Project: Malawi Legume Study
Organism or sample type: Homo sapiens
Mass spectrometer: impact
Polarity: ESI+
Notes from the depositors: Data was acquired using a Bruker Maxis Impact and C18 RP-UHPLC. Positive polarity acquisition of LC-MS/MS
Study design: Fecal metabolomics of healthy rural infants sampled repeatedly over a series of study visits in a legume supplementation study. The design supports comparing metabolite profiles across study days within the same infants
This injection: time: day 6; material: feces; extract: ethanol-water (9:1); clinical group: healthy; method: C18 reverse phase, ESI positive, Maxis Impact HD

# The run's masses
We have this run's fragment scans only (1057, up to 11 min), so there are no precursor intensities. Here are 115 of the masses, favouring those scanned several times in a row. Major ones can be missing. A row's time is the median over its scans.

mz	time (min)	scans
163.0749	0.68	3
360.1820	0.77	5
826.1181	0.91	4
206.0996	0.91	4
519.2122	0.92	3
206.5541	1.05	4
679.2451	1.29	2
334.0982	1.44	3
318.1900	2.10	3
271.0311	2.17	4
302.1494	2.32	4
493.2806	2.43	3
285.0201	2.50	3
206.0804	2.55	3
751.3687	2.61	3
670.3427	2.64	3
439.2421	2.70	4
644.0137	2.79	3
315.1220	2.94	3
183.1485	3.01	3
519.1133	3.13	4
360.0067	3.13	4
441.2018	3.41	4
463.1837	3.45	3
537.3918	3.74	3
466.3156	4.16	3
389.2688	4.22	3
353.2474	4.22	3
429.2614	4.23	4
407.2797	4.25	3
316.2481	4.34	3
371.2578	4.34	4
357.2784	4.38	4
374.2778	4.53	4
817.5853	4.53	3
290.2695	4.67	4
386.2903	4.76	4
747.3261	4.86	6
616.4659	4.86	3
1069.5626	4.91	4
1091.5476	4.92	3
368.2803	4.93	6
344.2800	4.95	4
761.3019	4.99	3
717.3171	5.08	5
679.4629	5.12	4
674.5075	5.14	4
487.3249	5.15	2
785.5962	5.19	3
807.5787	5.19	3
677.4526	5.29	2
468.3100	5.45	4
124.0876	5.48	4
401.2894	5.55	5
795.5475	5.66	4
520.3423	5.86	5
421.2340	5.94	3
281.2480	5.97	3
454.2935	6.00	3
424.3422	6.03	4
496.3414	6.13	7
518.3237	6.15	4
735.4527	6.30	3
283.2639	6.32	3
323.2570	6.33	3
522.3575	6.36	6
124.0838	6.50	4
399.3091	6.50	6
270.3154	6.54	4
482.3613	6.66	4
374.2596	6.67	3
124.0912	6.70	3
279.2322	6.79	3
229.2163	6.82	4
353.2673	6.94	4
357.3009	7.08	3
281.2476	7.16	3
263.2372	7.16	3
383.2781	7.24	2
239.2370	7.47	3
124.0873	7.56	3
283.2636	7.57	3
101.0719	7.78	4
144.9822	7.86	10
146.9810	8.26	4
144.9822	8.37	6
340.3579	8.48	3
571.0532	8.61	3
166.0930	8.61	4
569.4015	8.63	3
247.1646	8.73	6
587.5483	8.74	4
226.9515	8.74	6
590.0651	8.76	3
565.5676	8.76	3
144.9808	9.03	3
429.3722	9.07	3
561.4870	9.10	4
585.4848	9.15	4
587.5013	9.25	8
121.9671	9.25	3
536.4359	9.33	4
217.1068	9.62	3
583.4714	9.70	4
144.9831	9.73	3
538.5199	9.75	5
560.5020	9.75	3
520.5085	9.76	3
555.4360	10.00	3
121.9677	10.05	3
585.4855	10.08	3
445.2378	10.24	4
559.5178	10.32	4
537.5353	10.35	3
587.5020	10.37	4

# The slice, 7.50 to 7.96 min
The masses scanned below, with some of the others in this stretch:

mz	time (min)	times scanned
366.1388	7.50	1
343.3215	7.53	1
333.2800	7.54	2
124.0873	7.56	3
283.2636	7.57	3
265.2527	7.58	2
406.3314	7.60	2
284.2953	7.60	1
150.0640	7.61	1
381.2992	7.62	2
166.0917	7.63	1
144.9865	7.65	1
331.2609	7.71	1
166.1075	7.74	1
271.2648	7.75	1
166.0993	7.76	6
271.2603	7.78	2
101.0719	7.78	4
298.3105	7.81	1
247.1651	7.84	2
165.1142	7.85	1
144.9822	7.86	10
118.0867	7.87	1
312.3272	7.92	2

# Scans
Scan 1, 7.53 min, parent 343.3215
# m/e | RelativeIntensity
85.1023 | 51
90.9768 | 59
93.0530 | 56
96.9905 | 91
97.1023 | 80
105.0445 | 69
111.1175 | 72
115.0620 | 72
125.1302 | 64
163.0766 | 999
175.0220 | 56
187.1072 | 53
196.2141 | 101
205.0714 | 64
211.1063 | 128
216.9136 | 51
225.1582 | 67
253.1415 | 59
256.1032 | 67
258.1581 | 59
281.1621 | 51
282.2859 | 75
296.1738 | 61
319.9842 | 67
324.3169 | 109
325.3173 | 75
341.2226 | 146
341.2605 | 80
Tentative composition C21H43O3+.

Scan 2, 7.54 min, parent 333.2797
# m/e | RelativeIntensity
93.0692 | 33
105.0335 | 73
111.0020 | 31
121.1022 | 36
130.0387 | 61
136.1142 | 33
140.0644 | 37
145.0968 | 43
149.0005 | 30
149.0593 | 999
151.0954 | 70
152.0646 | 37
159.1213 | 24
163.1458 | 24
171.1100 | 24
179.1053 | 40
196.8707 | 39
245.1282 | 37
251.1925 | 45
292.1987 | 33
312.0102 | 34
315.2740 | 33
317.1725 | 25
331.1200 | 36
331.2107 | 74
Tentative composition C22H37O2+.
Candidates for C22H36O2 [M+H]+, with the chance of each:
  10% Ganaxolone, CC(=O)C1CCC2C3CCC4CC(C)(O)CCC4(C)C3CCC12C
  4% 4-pentadecylbenzoic acid, CCCCCCCCCCCCCCCc1ccc(C(=O)O)cc1
  86% none of these
Peaks:
  105.0335 C7H5O+
  149.0593 C9H9O2+
  179.1053 C11H15O2+

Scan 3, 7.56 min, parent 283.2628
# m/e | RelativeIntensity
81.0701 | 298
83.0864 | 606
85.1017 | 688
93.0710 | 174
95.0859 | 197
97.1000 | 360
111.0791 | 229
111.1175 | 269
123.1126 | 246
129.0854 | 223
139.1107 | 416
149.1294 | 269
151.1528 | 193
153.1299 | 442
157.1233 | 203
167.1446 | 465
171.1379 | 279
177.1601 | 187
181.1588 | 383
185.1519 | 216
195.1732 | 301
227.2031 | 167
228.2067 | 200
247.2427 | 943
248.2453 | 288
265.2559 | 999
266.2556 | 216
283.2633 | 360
The ion is C18H35O2+.
Peaks:
  81.0701 C6H9+
  83.0864 C6H11+
  85.1017 C6H13+
  93.0710 C7H9+
  95.0859 C7H11+
  97.1000 C7H13+
  111.0791 C7H11O+
  111.1175 C8H15+
  139.1107 C9H15O+
  157.1233 C9H17O2+
  171.1379 C10H19O2+
  181.1588 C12H21O+
  185.1519 C11H21O2+
  195.1732 C13H23O+
  247.2427 C18H31+
  283.2633 C18H35O2+ (precursor)

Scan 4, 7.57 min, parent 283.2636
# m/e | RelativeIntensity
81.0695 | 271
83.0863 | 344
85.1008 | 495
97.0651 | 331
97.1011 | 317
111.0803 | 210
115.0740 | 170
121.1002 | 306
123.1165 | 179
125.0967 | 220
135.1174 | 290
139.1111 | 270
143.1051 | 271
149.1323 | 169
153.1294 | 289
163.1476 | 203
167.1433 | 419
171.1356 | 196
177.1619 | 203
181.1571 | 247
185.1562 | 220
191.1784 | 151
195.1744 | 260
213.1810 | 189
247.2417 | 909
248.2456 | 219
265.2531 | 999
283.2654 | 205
The ion is C18H35O2+.
Peaks:
  81.0695 C6H9+
  83.0863 C6H11+
  85.1008 C6H13+
  97.0651 C6H9O+
  97.1011 C7H13+
  111.0803 C7H11O+
  115.0740 C6H11O2+
  121.1002 C9H13+
  123.1165 C9H15+
  125.0967 C8H13O+
  135.1174 C10H15+
  139.1111 C9H15O+
  143.1051 C8H15O2+
  149.1323 C11H17+
  167.1433 C11H19O+
  181.1571 C12H21O+
  195.1744 C13H23O+
  247.2417 C18H31+
  265.2531 C18H33O+
  283.2654 C18H35O2+ (precursor)

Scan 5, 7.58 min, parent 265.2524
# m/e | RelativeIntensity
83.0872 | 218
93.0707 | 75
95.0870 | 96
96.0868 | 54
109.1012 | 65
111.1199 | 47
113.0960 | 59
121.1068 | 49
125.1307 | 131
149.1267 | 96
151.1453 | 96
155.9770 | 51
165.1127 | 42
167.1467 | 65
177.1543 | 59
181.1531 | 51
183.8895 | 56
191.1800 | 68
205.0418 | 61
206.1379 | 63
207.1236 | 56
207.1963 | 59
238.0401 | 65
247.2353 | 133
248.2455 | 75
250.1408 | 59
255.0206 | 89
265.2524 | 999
Tentative composition C18H33O+.

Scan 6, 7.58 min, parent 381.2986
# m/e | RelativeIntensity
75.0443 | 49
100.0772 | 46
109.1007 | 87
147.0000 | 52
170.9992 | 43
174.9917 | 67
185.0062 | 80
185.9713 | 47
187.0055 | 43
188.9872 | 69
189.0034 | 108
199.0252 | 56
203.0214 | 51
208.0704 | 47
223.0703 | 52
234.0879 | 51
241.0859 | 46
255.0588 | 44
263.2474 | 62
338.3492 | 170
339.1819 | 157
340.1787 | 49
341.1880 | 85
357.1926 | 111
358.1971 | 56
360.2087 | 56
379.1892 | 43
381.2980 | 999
Tentative composition C23H41O4+. A better scan would help confirm this.

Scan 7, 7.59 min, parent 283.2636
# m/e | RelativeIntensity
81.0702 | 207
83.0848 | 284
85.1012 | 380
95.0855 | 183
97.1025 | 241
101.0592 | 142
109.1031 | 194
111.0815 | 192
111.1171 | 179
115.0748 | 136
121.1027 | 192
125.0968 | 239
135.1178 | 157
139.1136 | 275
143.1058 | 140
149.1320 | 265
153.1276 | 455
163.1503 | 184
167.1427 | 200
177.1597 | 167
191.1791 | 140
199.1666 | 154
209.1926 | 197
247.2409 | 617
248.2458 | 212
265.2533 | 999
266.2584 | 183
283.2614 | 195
The ion is C18H35O2+.
Peaks:
  81.0702 C6H9+
  83.0848 C6H11+
  85.1012 C6H13+
  95.0855 C7H11+
  97.1025 C7H13+
  101.0592 C5H9O2+
  111.0815 C7H11O+
  111.1171 C8H15+
  115.0748 C6H11O2+
  125.0968 C8H13O+
  135.1178 C10H15+
  143.1058 C8H15O2+
  149.1320 C11H17+
  153.1276 C10H17O+
  167.1427 C11H19O+
  247.2409 C18H31+
  265.2533 C18H33O+
  283.2614 C18H35O2+ (precursor)

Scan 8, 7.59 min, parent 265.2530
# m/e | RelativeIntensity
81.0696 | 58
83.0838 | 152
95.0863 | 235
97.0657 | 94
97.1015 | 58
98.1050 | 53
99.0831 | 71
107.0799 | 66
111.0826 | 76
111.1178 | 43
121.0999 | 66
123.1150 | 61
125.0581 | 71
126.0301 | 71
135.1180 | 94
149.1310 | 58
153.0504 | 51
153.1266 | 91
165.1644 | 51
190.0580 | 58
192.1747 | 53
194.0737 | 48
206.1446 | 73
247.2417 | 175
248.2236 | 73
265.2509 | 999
The ion is C18H33O+.
Peaks:
  81.0696 C6H9+
  95.0863 C7H11+
  97.0657 C6H9O+
  97.1015 C7H13+
  111.1178 C8H15+
  121.0999 C9H13+
  135.1180 C10H15+
  149.1310 C11H17+
  153.1266 C10H17O+
  165.1644 C12H21+
  247.2417 C18H31+
  265.2509 C18H33O+ (precursor)

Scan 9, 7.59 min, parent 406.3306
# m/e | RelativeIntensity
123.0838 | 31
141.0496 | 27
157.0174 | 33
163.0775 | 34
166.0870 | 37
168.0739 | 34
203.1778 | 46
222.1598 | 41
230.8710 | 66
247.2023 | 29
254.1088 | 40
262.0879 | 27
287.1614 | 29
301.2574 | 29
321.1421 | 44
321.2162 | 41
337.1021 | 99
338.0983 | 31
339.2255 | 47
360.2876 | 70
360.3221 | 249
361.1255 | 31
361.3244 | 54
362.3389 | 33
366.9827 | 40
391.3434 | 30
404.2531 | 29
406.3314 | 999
Tentative composition C25H44NO3+. A better scan would help confirm this.

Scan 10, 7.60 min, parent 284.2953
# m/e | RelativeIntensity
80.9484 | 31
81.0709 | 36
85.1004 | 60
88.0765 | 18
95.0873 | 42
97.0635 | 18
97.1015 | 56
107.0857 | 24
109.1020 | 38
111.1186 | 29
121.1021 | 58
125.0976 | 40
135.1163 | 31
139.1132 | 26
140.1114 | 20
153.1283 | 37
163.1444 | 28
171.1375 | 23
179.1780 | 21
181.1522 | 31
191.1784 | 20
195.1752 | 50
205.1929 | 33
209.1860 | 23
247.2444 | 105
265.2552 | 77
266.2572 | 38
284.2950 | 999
Likely formula C18H37NO ([M+H]+, ion C18H38NO+).

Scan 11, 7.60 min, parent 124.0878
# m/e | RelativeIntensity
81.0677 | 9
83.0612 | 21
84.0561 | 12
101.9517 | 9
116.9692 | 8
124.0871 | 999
The ion is C6H10N3+.
Peaks:
  83.0612 C4H7N2+
  84.0561 C3H6N3+
  124.0871 C6H10N3+ (precursor)

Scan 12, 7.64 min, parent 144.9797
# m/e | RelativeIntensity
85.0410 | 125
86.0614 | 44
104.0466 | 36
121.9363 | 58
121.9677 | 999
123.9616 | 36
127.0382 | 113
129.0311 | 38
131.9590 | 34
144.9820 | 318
Likely inorganic or metal-containing ion. A better scan would help confirm this.

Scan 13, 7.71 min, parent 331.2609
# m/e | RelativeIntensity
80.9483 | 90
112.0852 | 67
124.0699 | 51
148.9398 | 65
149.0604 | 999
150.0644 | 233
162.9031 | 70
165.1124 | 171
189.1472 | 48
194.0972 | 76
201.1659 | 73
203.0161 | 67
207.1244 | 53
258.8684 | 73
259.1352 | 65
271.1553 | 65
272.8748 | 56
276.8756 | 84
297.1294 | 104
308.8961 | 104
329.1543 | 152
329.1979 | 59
Tentative composition C22H35O2+. A better scan would help confirm this.
Peaks:
  149.0604 C9H9O2+

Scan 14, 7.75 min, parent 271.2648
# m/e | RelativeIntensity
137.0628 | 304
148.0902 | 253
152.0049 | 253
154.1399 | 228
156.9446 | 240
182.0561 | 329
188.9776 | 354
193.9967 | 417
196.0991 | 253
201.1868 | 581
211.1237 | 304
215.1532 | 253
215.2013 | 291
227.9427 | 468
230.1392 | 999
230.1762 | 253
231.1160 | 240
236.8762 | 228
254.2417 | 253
The ion is C17H35O2+. A better scan would help confirm this.

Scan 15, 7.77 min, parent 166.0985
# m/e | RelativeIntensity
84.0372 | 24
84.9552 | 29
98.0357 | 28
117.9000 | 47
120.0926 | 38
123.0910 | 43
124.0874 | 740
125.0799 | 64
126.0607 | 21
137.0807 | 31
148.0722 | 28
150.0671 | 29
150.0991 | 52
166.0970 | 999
Likely formula C8H11N3O ([M+H]+, ion C8H12N3O+). A better scan would help confirm this.
Candidates for C8H11N3O [M+H]+, with the chance of each:
  6% N-(2,5-dimethylpyrimidin-4-yl)acetamide, CC(=O)Nc1nc(C)ncc1C (in silico)
  5% N-(2,6-dimethylpyrimidin-4-yl)acetamide, CC(=O)Nc1cc(C)nc(C)n1 (in silico)
  5% N-(4,6-dimethylpyrimidin-2-yl)acetamide, CC(=O)Nc1nc(C)cc(C)n1
  84% none of these
Peaks:
  123.0910 C7H11N2+
  124.0874 C6H10N3+
  166.0970 C8H12N3O+ (precursor)

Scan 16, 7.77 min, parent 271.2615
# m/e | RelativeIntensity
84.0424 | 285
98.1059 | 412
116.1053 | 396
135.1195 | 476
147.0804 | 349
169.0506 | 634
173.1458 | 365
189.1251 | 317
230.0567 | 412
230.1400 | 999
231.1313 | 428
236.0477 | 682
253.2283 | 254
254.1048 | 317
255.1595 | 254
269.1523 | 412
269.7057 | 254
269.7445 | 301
Tentative composition C17H35O2+. A better scan would help confirm this.

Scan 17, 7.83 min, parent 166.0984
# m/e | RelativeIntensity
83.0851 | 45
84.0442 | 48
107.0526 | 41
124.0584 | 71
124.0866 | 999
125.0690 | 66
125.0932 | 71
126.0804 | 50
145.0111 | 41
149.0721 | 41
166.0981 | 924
Likely formula C8H11N3O ([M+H]+, ion C8H12N3O+).
Candidates for C8H11N3O [M+H]+, with the chance of each:
  5% N-(4,6-dimethylpyrimidin-2-yl)acetamide, CC(=O)Nc1nc(C)cc(C)n1
  5% N-(2,5-dimethylpyrimidin-4-yl)acetamide, CC(=O)Nc1nc(C)ncc1C (in silico)
  90% none of these
Peaks:
  83.0851 C6H11+
  84.0442 C4H6NO+
  124.0866 C6H10N3+
  149.0721 C8H9N2O+
  166.0981 C8H12N3O+ (precursor)

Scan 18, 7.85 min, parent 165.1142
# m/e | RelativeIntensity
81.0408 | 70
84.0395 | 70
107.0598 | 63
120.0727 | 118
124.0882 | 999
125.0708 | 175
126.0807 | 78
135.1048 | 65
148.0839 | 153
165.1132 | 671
Tentative composition C8H13N4+. A better scan would help confirm this.
Peaks:
  107.0598 C6H7N2+
  124.0882 C6H10N3+
  165.1132 C8H13N4+ (precursor)

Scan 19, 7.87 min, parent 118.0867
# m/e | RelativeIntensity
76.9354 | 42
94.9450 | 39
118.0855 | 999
Tentative composition C5H12NO2+.

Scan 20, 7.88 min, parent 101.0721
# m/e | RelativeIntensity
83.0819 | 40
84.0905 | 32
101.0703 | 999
Tentative composition C4H9N2O+. A better scan would help confirm this.

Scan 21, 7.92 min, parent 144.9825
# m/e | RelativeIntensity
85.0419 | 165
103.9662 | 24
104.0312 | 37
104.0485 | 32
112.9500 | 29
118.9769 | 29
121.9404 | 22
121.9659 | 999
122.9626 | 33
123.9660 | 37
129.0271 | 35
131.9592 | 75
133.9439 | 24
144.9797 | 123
Tentative composition C5H2N2NaS+. A better scan would help confirm this. Much of the strong signal is not assigned to this ion.

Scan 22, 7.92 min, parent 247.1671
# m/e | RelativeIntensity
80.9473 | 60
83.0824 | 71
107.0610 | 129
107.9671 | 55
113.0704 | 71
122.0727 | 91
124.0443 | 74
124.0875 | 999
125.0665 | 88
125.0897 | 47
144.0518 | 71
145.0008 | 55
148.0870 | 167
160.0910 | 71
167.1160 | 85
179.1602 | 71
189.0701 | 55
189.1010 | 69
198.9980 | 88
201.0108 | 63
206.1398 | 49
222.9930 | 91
The ion is C12H19N6+.
Peaks:
  107.0610 C6H7N2+
  122.0727 C6H8N3+
  124.0875 C6H10N3+
  148.0870 C8H10N3+
  206.1398 C10H16N5+

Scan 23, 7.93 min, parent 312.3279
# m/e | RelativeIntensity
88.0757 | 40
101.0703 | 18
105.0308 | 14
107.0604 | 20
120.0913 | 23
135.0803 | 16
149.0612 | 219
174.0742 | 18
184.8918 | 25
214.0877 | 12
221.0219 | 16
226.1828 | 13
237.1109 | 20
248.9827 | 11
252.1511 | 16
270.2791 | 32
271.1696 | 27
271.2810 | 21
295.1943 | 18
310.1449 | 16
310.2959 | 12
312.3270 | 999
Tentative composition C20H42NO+. A better scan would help confirm this.

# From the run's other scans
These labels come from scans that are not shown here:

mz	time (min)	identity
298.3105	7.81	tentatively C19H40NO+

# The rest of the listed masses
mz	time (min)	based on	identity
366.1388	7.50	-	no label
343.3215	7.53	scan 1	tentatively C21H43O3+
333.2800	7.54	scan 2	tentatively C22H37O2+
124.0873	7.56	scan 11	C6H10N3+
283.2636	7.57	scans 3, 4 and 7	C18H35O2+
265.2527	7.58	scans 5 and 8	tentatively C18H33O+
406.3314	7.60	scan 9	tentatively C25H44NO3+
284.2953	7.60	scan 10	probably C18H37NO [M+H]+
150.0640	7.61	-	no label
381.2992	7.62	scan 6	tentatively C23H41O4+
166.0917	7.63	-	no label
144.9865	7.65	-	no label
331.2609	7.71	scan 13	tentatively C22H35O2+
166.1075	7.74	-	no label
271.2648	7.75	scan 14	probably C17H35O2+
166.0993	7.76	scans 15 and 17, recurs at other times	probably C8H11N3O [M+H]+ (perhaps background, or a peak's tail)
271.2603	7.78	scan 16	tentatively C17H35O2+
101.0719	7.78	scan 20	tentatively C4H9N2O+
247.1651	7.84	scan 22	C12H19N6+
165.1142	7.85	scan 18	tentatively C8H13N4+
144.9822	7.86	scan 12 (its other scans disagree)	probably an inorganic or metal-containing ion
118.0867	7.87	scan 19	tentatively C5H12NO2+
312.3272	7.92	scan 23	tentatively C20H42NO+